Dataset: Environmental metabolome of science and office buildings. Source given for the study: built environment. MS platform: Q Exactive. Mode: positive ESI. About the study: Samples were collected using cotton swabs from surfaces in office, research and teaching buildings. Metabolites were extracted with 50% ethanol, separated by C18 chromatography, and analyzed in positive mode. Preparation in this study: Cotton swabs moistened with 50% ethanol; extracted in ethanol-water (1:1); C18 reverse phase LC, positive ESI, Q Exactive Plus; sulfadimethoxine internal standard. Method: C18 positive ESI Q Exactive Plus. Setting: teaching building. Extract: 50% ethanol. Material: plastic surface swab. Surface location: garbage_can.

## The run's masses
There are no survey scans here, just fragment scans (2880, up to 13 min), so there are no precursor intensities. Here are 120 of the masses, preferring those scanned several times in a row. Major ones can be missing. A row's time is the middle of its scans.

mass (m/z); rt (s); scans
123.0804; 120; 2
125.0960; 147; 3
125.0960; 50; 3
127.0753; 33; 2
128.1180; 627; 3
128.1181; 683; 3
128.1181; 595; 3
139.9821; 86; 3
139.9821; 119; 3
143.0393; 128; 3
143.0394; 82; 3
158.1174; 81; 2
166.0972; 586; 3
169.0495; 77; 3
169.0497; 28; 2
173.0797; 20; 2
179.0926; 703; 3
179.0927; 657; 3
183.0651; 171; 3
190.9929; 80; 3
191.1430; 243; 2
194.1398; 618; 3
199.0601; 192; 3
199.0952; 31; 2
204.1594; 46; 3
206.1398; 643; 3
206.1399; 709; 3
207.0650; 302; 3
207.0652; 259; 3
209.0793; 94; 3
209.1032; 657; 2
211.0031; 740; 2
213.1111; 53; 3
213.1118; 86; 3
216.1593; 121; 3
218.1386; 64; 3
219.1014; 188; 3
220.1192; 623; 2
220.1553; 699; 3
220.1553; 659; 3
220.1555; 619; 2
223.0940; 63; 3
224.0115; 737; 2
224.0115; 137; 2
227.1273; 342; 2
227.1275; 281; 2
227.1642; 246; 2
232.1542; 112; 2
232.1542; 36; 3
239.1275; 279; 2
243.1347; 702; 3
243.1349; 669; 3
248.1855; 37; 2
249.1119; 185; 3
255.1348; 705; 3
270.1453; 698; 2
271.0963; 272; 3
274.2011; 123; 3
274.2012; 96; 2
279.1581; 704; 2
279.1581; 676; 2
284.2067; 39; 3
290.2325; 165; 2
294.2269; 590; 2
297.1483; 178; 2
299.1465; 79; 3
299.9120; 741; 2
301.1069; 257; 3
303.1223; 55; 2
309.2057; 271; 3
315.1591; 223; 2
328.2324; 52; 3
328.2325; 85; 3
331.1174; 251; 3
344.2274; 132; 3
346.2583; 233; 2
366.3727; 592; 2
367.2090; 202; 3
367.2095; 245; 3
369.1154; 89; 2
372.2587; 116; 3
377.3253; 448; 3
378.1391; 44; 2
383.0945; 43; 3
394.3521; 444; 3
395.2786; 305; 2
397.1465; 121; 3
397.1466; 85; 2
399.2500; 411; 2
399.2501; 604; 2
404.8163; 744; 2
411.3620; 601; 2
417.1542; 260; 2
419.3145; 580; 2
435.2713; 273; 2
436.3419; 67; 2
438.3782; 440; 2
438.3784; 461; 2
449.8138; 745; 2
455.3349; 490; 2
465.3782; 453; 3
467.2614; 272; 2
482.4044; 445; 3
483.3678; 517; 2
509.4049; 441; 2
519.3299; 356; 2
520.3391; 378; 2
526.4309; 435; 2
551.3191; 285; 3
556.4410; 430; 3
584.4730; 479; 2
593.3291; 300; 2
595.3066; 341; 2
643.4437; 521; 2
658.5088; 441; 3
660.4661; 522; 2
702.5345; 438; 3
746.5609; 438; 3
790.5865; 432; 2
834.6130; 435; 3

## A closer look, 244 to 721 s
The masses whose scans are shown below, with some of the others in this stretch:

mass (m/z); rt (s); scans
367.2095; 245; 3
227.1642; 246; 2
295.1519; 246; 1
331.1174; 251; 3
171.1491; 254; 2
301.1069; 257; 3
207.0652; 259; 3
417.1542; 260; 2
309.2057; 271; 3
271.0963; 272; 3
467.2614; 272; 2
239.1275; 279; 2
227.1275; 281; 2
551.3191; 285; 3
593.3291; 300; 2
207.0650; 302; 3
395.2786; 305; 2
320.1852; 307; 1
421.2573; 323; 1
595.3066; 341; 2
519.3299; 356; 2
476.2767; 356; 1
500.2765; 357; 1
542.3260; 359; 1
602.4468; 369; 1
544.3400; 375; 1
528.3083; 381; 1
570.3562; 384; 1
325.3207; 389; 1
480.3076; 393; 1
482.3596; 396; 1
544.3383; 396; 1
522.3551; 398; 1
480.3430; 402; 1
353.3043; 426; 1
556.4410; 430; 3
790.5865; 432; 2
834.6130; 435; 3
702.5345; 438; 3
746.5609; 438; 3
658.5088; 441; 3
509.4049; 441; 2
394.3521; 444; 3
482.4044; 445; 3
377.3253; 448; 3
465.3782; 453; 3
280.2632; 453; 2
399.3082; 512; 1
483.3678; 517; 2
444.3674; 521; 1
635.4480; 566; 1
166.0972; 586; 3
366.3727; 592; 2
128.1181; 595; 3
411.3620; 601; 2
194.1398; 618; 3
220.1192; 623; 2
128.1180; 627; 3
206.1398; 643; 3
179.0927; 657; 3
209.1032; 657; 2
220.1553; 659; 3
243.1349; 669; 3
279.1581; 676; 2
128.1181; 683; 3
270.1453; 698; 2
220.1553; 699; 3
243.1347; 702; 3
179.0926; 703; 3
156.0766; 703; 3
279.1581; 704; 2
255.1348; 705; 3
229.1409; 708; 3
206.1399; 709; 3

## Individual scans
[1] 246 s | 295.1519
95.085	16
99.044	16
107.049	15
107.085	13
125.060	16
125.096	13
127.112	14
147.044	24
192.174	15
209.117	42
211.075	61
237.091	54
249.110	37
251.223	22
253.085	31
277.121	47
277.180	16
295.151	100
Best ion formula, uncertain: C14H24NaO5+. Another ion of the same compound would help confirm this. Estimated probability 0.81.
Assigned peaks:
- 95.085 C7H11+
- 99.044 C5H7O2+
- 107.049 C7H7O+
- 107.085 C8H11+
- 125.060 C7H9O2+
- 125.096 C8H13O+
- 127.112 C8H15O+
- 147.044 C9H7O2+
- 209.117 C12H17O3+
- 249.110 C12H18NaO4+ (loss of C2H6O)
- 295.151 precursor

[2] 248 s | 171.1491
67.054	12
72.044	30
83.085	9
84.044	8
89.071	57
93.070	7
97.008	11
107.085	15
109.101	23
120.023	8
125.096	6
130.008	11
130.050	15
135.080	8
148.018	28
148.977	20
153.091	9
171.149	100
Likely formula C9H18N2O ([M+H]+, ion C9H19N2O+). Estimated probability 0.87.
Assigned peaks:
- 67.054 C5H7+
- 72.044 C3H6NO+ (loss of C6H13N)
- 83.085 C6H11+ (loss of C3H8N2O)
- 84.044 C4H6NO+ (loss of C5H13N)
- 89.071 C3H9N2O+ (loss of C6H10)
- 93.070 C7H9+
- 107.085 C8H11+
- 109.101 C8H13+ (loss of CH6N2O)
- 125.096 C8H13O+ (loss of CH6N2)
- 171.149 precursor

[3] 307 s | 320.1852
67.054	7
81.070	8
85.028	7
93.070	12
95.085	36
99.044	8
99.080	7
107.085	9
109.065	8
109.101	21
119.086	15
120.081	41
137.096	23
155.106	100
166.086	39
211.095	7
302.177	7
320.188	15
Ion formula C18H26NO4+; adduct and structure open. Estimated probability 0.99.
Assigned peaks:
- 67.054 C5H7+
- 81.070 C6H9+
- 85.028 C4H5O2+
- 93.070 C7H9+
- 95.085 C7H11+
- 99.044 C5H7O2+
- 99.080 C6H11O+
- 107.085 C8H11+
- 109.065 C7H9O+
- 109.101 C8H13+
- 119.086 C9H11+
- 120.081 C8H10N+
- 137.096 C9H13O+
- 155.106 C9H15O2+
- 166.086 C9H12NO2+
- 320.188 precursor

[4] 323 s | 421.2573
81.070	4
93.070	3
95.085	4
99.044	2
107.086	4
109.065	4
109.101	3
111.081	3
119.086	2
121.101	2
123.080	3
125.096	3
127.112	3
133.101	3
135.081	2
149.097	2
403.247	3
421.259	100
Best ion formula, uncertain: C24H37O6+. A better scan would help confirm this. Estimated probability 0.88.
Assigned peaks:
- 81.070 C6H9+
- 93.070 C7H9+
- 95.085 C7H11+
- 99.044 C5H7O2+
- 107.086 C8H11+
- 109.065 C7H9O+
- 109.101 C8H13+
- 111.081 C7H11O+
- 119.086 C9H11+
- 121.101 C9H13+
- 123.080 C8H11O+
- 125.096 C8H13O+
- 127.112 C8H15O+
- 133.101 C10H13+
- 135.081 C9H11O+
- 149.097 C10H13O+
- 403.247 C24H35O5+ (loss of H2O)
- 421.259 precursor

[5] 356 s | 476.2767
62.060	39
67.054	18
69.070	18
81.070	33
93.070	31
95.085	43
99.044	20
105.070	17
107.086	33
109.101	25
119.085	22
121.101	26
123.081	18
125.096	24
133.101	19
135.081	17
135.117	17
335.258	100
Lipid: LPE 18:3 (C23H42NO7P, [M+H]+).
Assigned peaks:
- 62.060 C2H8NO+
- 67.054 C5H7+
- 69.070 C5H9+
- 81.070 C6H9+
- 93.070 C7H9+
- 95.085 C7H11+
- 99.044 C5H7O2+
- 105.070 C8H9+
- 107.086 C8H11+
- 109.101 C8H13+
- 119.085 C9H11+
- 121.101 C9H13+
- 123.081 C8H11O+
- 125.096 C8H13O+
- 133.101 C10H13+
- 135.081 C9H11O+
- 135.117 C10H15+
- 335.258 C21H35O3+

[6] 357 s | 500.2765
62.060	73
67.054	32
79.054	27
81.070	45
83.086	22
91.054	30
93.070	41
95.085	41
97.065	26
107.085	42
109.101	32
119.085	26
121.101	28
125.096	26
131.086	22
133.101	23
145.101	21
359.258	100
lysophosphatidylethanolamine; LPE 20:5; C25H42NO7P; [M+H]+.
Assigned peaks:
- 62.060 C2H8NO+
- 67.054 C5H7+
- 79.054 C6H7+
- 81.070 C6H9+
- 83.086 C6H11+
- 91.054 C7H7+
- 93.070 C7H9+
- 95.085 C7H11+
- 97.065 C6H9O+
- 107.085 C8H11+
- 109.101 C8H13+
- 119.085 C9H11+
- 121.101 C9H13+
- 125.096 C8H13O+
- 131.086 C10H11+
- 133.101 C10H13+
- 145.101 C11H13+
- 359.258 C23H35O3+

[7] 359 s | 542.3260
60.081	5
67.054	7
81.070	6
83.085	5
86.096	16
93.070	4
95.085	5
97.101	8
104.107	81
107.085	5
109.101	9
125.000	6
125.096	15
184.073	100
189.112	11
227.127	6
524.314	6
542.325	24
Level 3: LPC 20:5 | C28H48NO7P | [M+H]+.
Assigned peaks:
- 60.081 C3H10N+
- 67.054 C5H7+
- 81.070 C6H9+
- 83.085 C6H11+
- 86.096 C5H12N+
- 93.070 C7H9+
- 95.085 C7H11+
- 97.101 C7H13+
- 104.107 C5H14NO+
- 107.085 C8H11+
- 109.101 C8H13+
- 125.000 C2H6O4P+
- 125.096 C8H13O+
- 184.073 C5H15NO4P+
- 189.112 C9H17O4+
- 227.127 C12H19O4+
- 524.314 C28H47NO6P+ (loss of H2O)
- 542.325 precursor

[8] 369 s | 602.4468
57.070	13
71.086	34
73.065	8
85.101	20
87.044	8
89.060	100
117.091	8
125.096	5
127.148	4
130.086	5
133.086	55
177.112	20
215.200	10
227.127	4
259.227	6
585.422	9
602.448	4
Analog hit: Polidocanol | CCCCCCCCCCCCOCCOCCOCCOCCOCCOCCOCCOCCOCCO | [M+NH4]+ | delta +1.9793 | +O -CH2. Formula C29H60O11, [M+NH4]+. Treat the relationship as a lead only.
Assigned peaks:
- 57.070 C4H9+
- 71.086 C5H11+
- 73.065 C4H9O+
- 85.101 C6H13+
- 87.044 C4H7O2+
- 89.060 C4H9O2+
- 117.091 C6H13O2+
- 127.148 C9H19+
- 133.086 C6H13O3+
- 177.112 C8H17O4+
- 215.200 C13H27O2+
- 259.227 C15H31O3+
- 585.422 C29H61O11+ (loss of NH3)
- 602.448 precursor

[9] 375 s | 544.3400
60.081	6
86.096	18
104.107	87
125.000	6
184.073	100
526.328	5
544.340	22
Fragments are those of a lysophosphatidylcholine. Mass fits LPC 20:4, C28H50NO7P, as [M+H]+.
Assigned peaks:
- 60.081 C3H10N+
- 86.096 C5H12N+
- 104.107 C5H14NO+
- 125.000 C2H6O4P+
- 184.073 C5H15NO4P+
- 526.328 C28H49NO6P+ (loss of H2O)
- 544.340 precursor

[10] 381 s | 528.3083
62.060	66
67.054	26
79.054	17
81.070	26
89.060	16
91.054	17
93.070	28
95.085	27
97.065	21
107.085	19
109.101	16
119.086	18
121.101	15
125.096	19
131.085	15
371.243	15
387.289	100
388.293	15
[M+H]+ of LPE 22:5, C27H46NO7P (rule-based lipid annotation).
Assigned peaks:
- 62.060 C2H8NO+
- 67.054 C5H7+
- 79.054 C6H7+
- 81.070 C6H9+
- 91.054 C7H7+
- 93.070 C7H9+
- 95.085 C7H11+
- 97.065 C6H9O+
- 107.085 C8H11+
- 109.101 C8H13+
- 119.086 C9H11+
- 121.101 C9H13+
- 125.096 C8H13O+
- 131.085 C10H11+
- 387.289 C25H39O3+

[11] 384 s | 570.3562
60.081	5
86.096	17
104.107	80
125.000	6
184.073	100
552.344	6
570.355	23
Level 3: LPC 22:5 | C30H52NO7P | [M+H]+.
Assigned peaks:
- 60.081 C3H10N+
- 86.096 C5H12N+
- 104.107 C5H14NO+
- 125.000 C2H6O4P+
- 184.073 C5H15NO4P+
- 552.344 C30H51NO6P+ (loss of H2O)
- 570.355 precursor

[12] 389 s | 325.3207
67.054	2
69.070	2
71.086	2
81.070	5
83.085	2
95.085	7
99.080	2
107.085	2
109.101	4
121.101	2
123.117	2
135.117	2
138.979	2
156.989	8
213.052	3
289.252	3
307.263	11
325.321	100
Low-mass fragments fit 123.117 C9H15+, 121.101 C9H13+, 109.101 C8H13+, 107.085 C8H11+, 99.080 C6H11O+, 95.085 C7H11+, 83.085 C6H11+, 81.070 C6H9+, 71.086 C5H11+, 69.070 C5H9+, 67.054 C5H7+.

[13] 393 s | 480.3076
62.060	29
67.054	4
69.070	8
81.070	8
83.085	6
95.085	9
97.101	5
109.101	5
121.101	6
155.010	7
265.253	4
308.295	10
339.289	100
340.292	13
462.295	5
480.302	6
Lipid: LPE 18:1 (C23H46NO7P, [M+H]+).
Assigned peaks:
- 62.060 C2H8NO+
- 67.054 C5H7+
- 69.070 C5H9+
- 81.070 C6H9+
- 83.085 C6H11+
- 95.085 C7H11+
- 97.101 C7H13+
- 109.101 C8H13+
- 121.101 C9H13+
- 155.010 C3H8O5P+
- 265.253 C18H33O+
- 308.295 C20H38NO+
- 339.289 C21H39O3+

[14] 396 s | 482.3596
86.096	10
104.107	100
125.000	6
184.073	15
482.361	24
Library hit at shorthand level: LPC O-16:0 | C24H52NO6P | [M+H]+.
Assigned peaks:
- 86.096 C5H12N+
- 104.107 C5H14NO+
- 125.000 C2H6O4P+
- 184.073 C5H15NO4P+
- 482.361 precursor

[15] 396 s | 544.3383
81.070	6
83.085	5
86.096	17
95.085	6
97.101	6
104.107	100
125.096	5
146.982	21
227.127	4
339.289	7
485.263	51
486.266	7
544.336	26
Tentative: LPC 18:1 (C26H52NO7P, [M+Na]+). Double-bond position and branching are not determined.
Assigned peaks:
- 81.070 C6H9+
- 83.085 C6H11+
- 86.096 C5H12N+
- 95.085 C7H11+
- 97.101 C7H13+
- 104.107 C5H14NO+
- 146.982 C2H5NaO4P+
- 339.289 C21H39O3+
- 485.263 C23H43NaO7P+ (loss of C3H9N)
- 544.336 precursor

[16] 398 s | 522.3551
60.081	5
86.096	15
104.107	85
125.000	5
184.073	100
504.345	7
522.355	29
Appears at about the same time as scan 15, and the two masses fit one molecule, C26H52NO7P, as [M+Na]+ there and [M+H]+ here. lysophosphatidylcholine; LPC 18:1; C26H52NO7P; [M+H]+.
Assigned peaks:
- 60.081 C3H10N+
- 86.096 C5H12N+
- 104.107 C5H14NO+
- 125.000 C2H6O4P+
- 184.073 C5H15NO4P+
- 504.345 C26H51NO6P+ (loss of H2O)
- 522.355 precursor

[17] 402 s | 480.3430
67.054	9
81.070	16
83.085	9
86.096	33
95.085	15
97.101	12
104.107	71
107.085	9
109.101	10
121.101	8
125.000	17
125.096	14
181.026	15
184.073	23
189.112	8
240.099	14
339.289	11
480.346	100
A weak lead: LPC O-16:1, C24H50NO6P, [M+H]+. Estimated probability 0.58.
Assigned peaks:
- 67.054 C5H7+
- 81.070 C6H9+
- 83.085 C6H11+
- 86.096 C5H12N+
- 95.085 C7H11+
- 97.101 C7H13+
- 104.107 C5H14NO+
- 107.085 C8H11+
- 109.101 C8H13+
- 121.101 C9H13+
- 125.000 C2H6O4P+
- 125.096 C8H13O+
- 181.026 C5H10O5P+
- 184.073 C5H15NO4P+
- 240.099 C8H19NO5P+
- 339.289 C21H39O3+
- 480.346 precursor

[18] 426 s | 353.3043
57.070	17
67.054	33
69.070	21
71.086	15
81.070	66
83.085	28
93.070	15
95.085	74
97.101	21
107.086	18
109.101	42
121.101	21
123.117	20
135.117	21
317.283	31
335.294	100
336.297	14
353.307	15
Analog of FA 18:2;O; mass difference +56.0626, +C4H8. Likely C22H40O3, observed as [M+H]+. Suggests C4H8 more (longer chain). The link is tentative.
Assigned peaks:
- 57.070 C4H9+
- 67.054 C5H7+
- 69.070 C5H9+
- 71.086 C5H11+
- 81.070 C6H9+
- 83.085 C6H11+
- 93.070 C7H9+
- 95.085 C7H11+
- 97.101 C7H13+
- 107.086 C8H11+
- 109.101 C8H13+
- 121.101 C9H13+
- 123.117 C9H15+
- 135.117 C10H15+
- 317.283 C22H37O+ (loss of 2 H2O)
- 335.294 C22H39O2+ (loss of H2O)
- 353.307 precursor

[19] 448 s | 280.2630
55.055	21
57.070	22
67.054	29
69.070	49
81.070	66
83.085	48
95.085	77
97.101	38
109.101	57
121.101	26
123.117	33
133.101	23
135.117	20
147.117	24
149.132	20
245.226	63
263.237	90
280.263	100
Ion formula C18H34NO+; adduct and structure open. Estimated probability 1.00.
Assigned peaks:
- 55.055 C4H7+
- 57.070 C4H9+
- 67.054 C5H7+
- 69.070 C5H9+
- 81.070 C6H9+
- 83.085 C6H11+
- 95.085 C7H11+
- 97.101 C7H13+
- 109.101 C8H13+
- 121.101 C9H13+
- 123.117 C9H15+
- 133.101 C10H13+
- 135.117 C10H15+
- 147.117 C11H15+
- 149.132 C11H17+
- 245.226 C18H29+ (loss of H2O + NH3)
- 263.237 C18H31O+ (loss of NH3)
- 280.263 precursor

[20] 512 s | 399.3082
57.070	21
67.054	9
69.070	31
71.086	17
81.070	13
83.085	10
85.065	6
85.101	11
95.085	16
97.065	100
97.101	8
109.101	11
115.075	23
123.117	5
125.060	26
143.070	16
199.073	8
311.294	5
Best ion formula, uncertain: C23H43O5+. Estimated probability 0.74.
Assigned peaks:
- 57.070 C4H9+
- 67.054 C5H7+
- 69.070 C5H9+
- 71.086 C5H11+
- 81.070 C6H9+
- 83.085 C6H11+
- 85.065 C5H9O+
- 85.101 C6H13+
- 95.085 C7H11+
- 97.065 C6H9O+
- 97.101 C7H13+
- 109.101 C8H13+
- 115.075 C6H11O2+
- 123.117 C9H15+
- 125.060 C7H9O2+
- 143.070 C7H11O3+
- 311.294 C20H39O2+ (loss of C3H4O3)

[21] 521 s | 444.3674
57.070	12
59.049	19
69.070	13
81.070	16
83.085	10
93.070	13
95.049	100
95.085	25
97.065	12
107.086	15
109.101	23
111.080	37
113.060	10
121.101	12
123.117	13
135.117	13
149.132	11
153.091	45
Best ion formula, uncertain: C25H50NO5+. Estimated probability 0.69.
Assigned peaks:
- 57.070 C4H9+
- 59.049 C3H7O+
- 69.070 C5H9+
- 81.070 C6H9+
- 83.085 C6H11+
- 93.070 C7H9+
- 95.049 C6H7O+
- 95.085 C7H11+
- 97.065 C6H9O+
- 107.086 C8H11+
- 109.101 C8H13+
- 111.080 C7H11O+
- 113.060 C6H9O2+
- 121.101 C9H13+
- 123.117 C9H15+
- 135.117 C10H15+
- 149.132 C11H17+
- 153.091 C9H13O2+

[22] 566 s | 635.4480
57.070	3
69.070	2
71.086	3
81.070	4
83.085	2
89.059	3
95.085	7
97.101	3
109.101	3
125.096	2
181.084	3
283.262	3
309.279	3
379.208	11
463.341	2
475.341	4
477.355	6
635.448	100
Likely formula C35H64O8 ([M+Na]+, ion C35H64NaO8+). Estimated probability 0.93.
Assigned peaks:
- 57.070 C4H9+
- 69.070 C5H9+
- 71.086 C5H11+
- 81.070 C6H9+
- 83.085 C6H11+
- 95.085 C7H11+
- 97.101 C7H13+
- 109.101 C8H13+
- 125.096 C8H13O+
- 181.084 C8H14NaO3+
- 283.262 C18H35O2+
- 309.279 C20H37O2+
- 379.208 C19H32NaO6+
- 463.341 C28H47O5+
- 477.355 C27H50NaO5+
- 635.448 precursor

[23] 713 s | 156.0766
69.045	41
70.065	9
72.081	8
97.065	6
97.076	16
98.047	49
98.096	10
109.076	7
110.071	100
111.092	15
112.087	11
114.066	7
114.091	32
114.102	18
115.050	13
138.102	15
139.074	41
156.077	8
[M+H]+ of C6H9N3O2, probably histidine, NC(Cc1c[nH]cn1)C(=O)O. Estimated probability 0.75.
Ranked candidates for C6H9N3O2 [M+H]+:
- 0.75 histidine, NC(Cc1c[nH]cn1)C(=O)O
- 0.25 something else
Assigned peaks:
- 69.045 C3H5N2+ (loss of C3H5NO2)
- 70.065 C4H8N+ (loss of C2H2N2O2)
- 72.081 C4H10N+ (loss of C2N2O2)
- 97.076 C5H9N2+ (loss of CHNO2)
- 110.071 C5H8N3+ histidine immonium
- 112.087 C5H10N3+ (loss of CO2)
- 114.066 C4H8N3O+ (loss of C2H2O)
- 115.050 C4H7N2O2+ (loss of C2H3N)
- 139.074 C6H9N3O+•
- 156.077 precursor

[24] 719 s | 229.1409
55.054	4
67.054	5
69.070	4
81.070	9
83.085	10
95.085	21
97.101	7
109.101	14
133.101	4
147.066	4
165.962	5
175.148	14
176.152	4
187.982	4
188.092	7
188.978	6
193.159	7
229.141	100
No annotation.

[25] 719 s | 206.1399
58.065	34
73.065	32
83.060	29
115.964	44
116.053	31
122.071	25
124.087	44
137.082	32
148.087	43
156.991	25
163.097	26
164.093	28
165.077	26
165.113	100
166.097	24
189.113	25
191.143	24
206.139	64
Best ion formula, uncertain: C10H16N5+. Estimated probability 0.68.
Assigned peaks:
- 58.065 C3H8N+
- 83.060 C4H7N2+
- 122.071 C6H8N3+ (loss of C4H8N2)
- 124.087 C6H10N3+ (loss of C4H6N2)
- 137.082 C6H9N4+ (loss of C4H7N)
- 148.087 C8H10N3+ (loss of C2H6N2)
- 163.097 C8H11N4+ (loss of C2H5N)
- 164.093 C7H10N5+ (loss of C3H6)
- 165.113 C8H13N4+ (loss of C2H3N)
- 189.113 C10H13N4+ (loss of NH3)
- 206.139 precursor

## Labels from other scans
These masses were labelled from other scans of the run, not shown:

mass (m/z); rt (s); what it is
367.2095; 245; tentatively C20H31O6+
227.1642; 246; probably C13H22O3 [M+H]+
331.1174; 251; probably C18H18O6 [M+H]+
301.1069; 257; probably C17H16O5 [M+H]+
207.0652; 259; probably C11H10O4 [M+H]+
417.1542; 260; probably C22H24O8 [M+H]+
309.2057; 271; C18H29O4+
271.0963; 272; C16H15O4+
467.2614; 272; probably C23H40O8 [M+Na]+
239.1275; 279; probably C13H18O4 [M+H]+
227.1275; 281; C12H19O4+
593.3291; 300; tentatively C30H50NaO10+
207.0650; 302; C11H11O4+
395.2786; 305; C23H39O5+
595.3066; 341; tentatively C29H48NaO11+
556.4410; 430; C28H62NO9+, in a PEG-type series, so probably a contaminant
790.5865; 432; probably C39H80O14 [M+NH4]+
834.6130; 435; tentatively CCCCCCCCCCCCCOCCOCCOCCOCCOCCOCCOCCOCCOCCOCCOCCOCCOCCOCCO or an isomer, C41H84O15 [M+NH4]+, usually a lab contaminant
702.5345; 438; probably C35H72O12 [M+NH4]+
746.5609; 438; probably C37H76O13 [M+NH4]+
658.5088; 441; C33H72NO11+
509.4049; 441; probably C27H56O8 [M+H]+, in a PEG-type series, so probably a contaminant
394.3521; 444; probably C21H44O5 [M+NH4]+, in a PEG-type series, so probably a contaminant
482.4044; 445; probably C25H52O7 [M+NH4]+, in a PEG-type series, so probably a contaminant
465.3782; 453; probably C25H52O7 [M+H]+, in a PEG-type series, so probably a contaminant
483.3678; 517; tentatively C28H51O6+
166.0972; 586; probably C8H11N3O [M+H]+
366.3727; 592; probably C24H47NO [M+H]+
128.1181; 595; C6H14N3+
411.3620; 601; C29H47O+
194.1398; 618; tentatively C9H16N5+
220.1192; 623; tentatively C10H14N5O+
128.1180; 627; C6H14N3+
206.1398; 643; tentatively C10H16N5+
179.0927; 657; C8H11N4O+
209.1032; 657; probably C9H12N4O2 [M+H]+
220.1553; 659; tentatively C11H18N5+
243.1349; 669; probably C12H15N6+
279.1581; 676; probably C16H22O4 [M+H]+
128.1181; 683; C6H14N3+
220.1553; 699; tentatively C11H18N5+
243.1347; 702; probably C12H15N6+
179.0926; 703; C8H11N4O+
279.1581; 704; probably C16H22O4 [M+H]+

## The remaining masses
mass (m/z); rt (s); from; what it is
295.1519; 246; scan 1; tentatively C14H24NaO5+
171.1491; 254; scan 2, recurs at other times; probably C9H18N2O [M+H]+ (perhaps background, or a peak's tail)
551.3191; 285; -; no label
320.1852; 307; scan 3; C18H26NO4+
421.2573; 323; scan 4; tentatively C24H37O6+
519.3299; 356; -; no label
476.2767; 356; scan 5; LPE 18:3, C23H42NO7P [M+H]+
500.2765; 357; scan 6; LPE 20:5, C25H42NO7P [M+H]+
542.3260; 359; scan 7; LPC 20:5, C28H48NO7P [M+H]+
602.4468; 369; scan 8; probably C29H60O11 [M+NH4]+, in a PEG-type series, so probably a contaminant
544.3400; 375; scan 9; LPC 20:4, C28H50NO7P [M+H]+
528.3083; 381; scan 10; LPE 22:5, C27H46NO7P [M+H]+
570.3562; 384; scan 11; LPC 22:5, C30H52NO7P [M+H]+
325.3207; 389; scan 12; no label
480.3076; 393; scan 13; LPE 18:1, C23H46NO7P [M+H]+
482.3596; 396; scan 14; putatively LPC O-16:0, C24H52NO6P [M+H]+
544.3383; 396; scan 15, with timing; probably [M+Na]+ of the molecule that gives 522.3551 (LPC 18:1)
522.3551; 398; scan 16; LPC 18:1, C26H52NO7P [M+H]+
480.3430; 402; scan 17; tentatively LPC O-16:1, C24H50NO6P [M+H]+
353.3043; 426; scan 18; probably C22H40O3 [M+H]+
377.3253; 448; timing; probably [M+H]+ of the molecule that gives 394.3521 (C21H44O5), in a PEG-type series, so probably a contaminant
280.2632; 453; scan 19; C18H34NO+
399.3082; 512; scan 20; tentatively C23H43O5+
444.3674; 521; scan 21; tentatively C25H50NO5+
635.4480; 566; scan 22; probably C35H64O8 [M+Na]+
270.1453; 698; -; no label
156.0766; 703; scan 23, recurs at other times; likely histidine, C6H9N3O2 [M+H]+ (perhaps background, or a peak's tail)
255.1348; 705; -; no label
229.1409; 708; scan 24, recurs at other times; no label (perhaps background, or a peak's tail)
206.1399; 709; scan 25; tentatively C10H16N5+

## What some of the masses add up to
- At 398 s, 2 masses probably come from one molecule, LPC 18:1 (C26H52NO7P): 522.3551 [M+H]+ and 544.3383 [M+Na]+.
- At 444 s, 2 masses probably come from one molecule, C21H44O5, in a PEG-type series, so probably a contaminant: 394.3521 [M+NH4]+ and 377.3253 [M+H]+.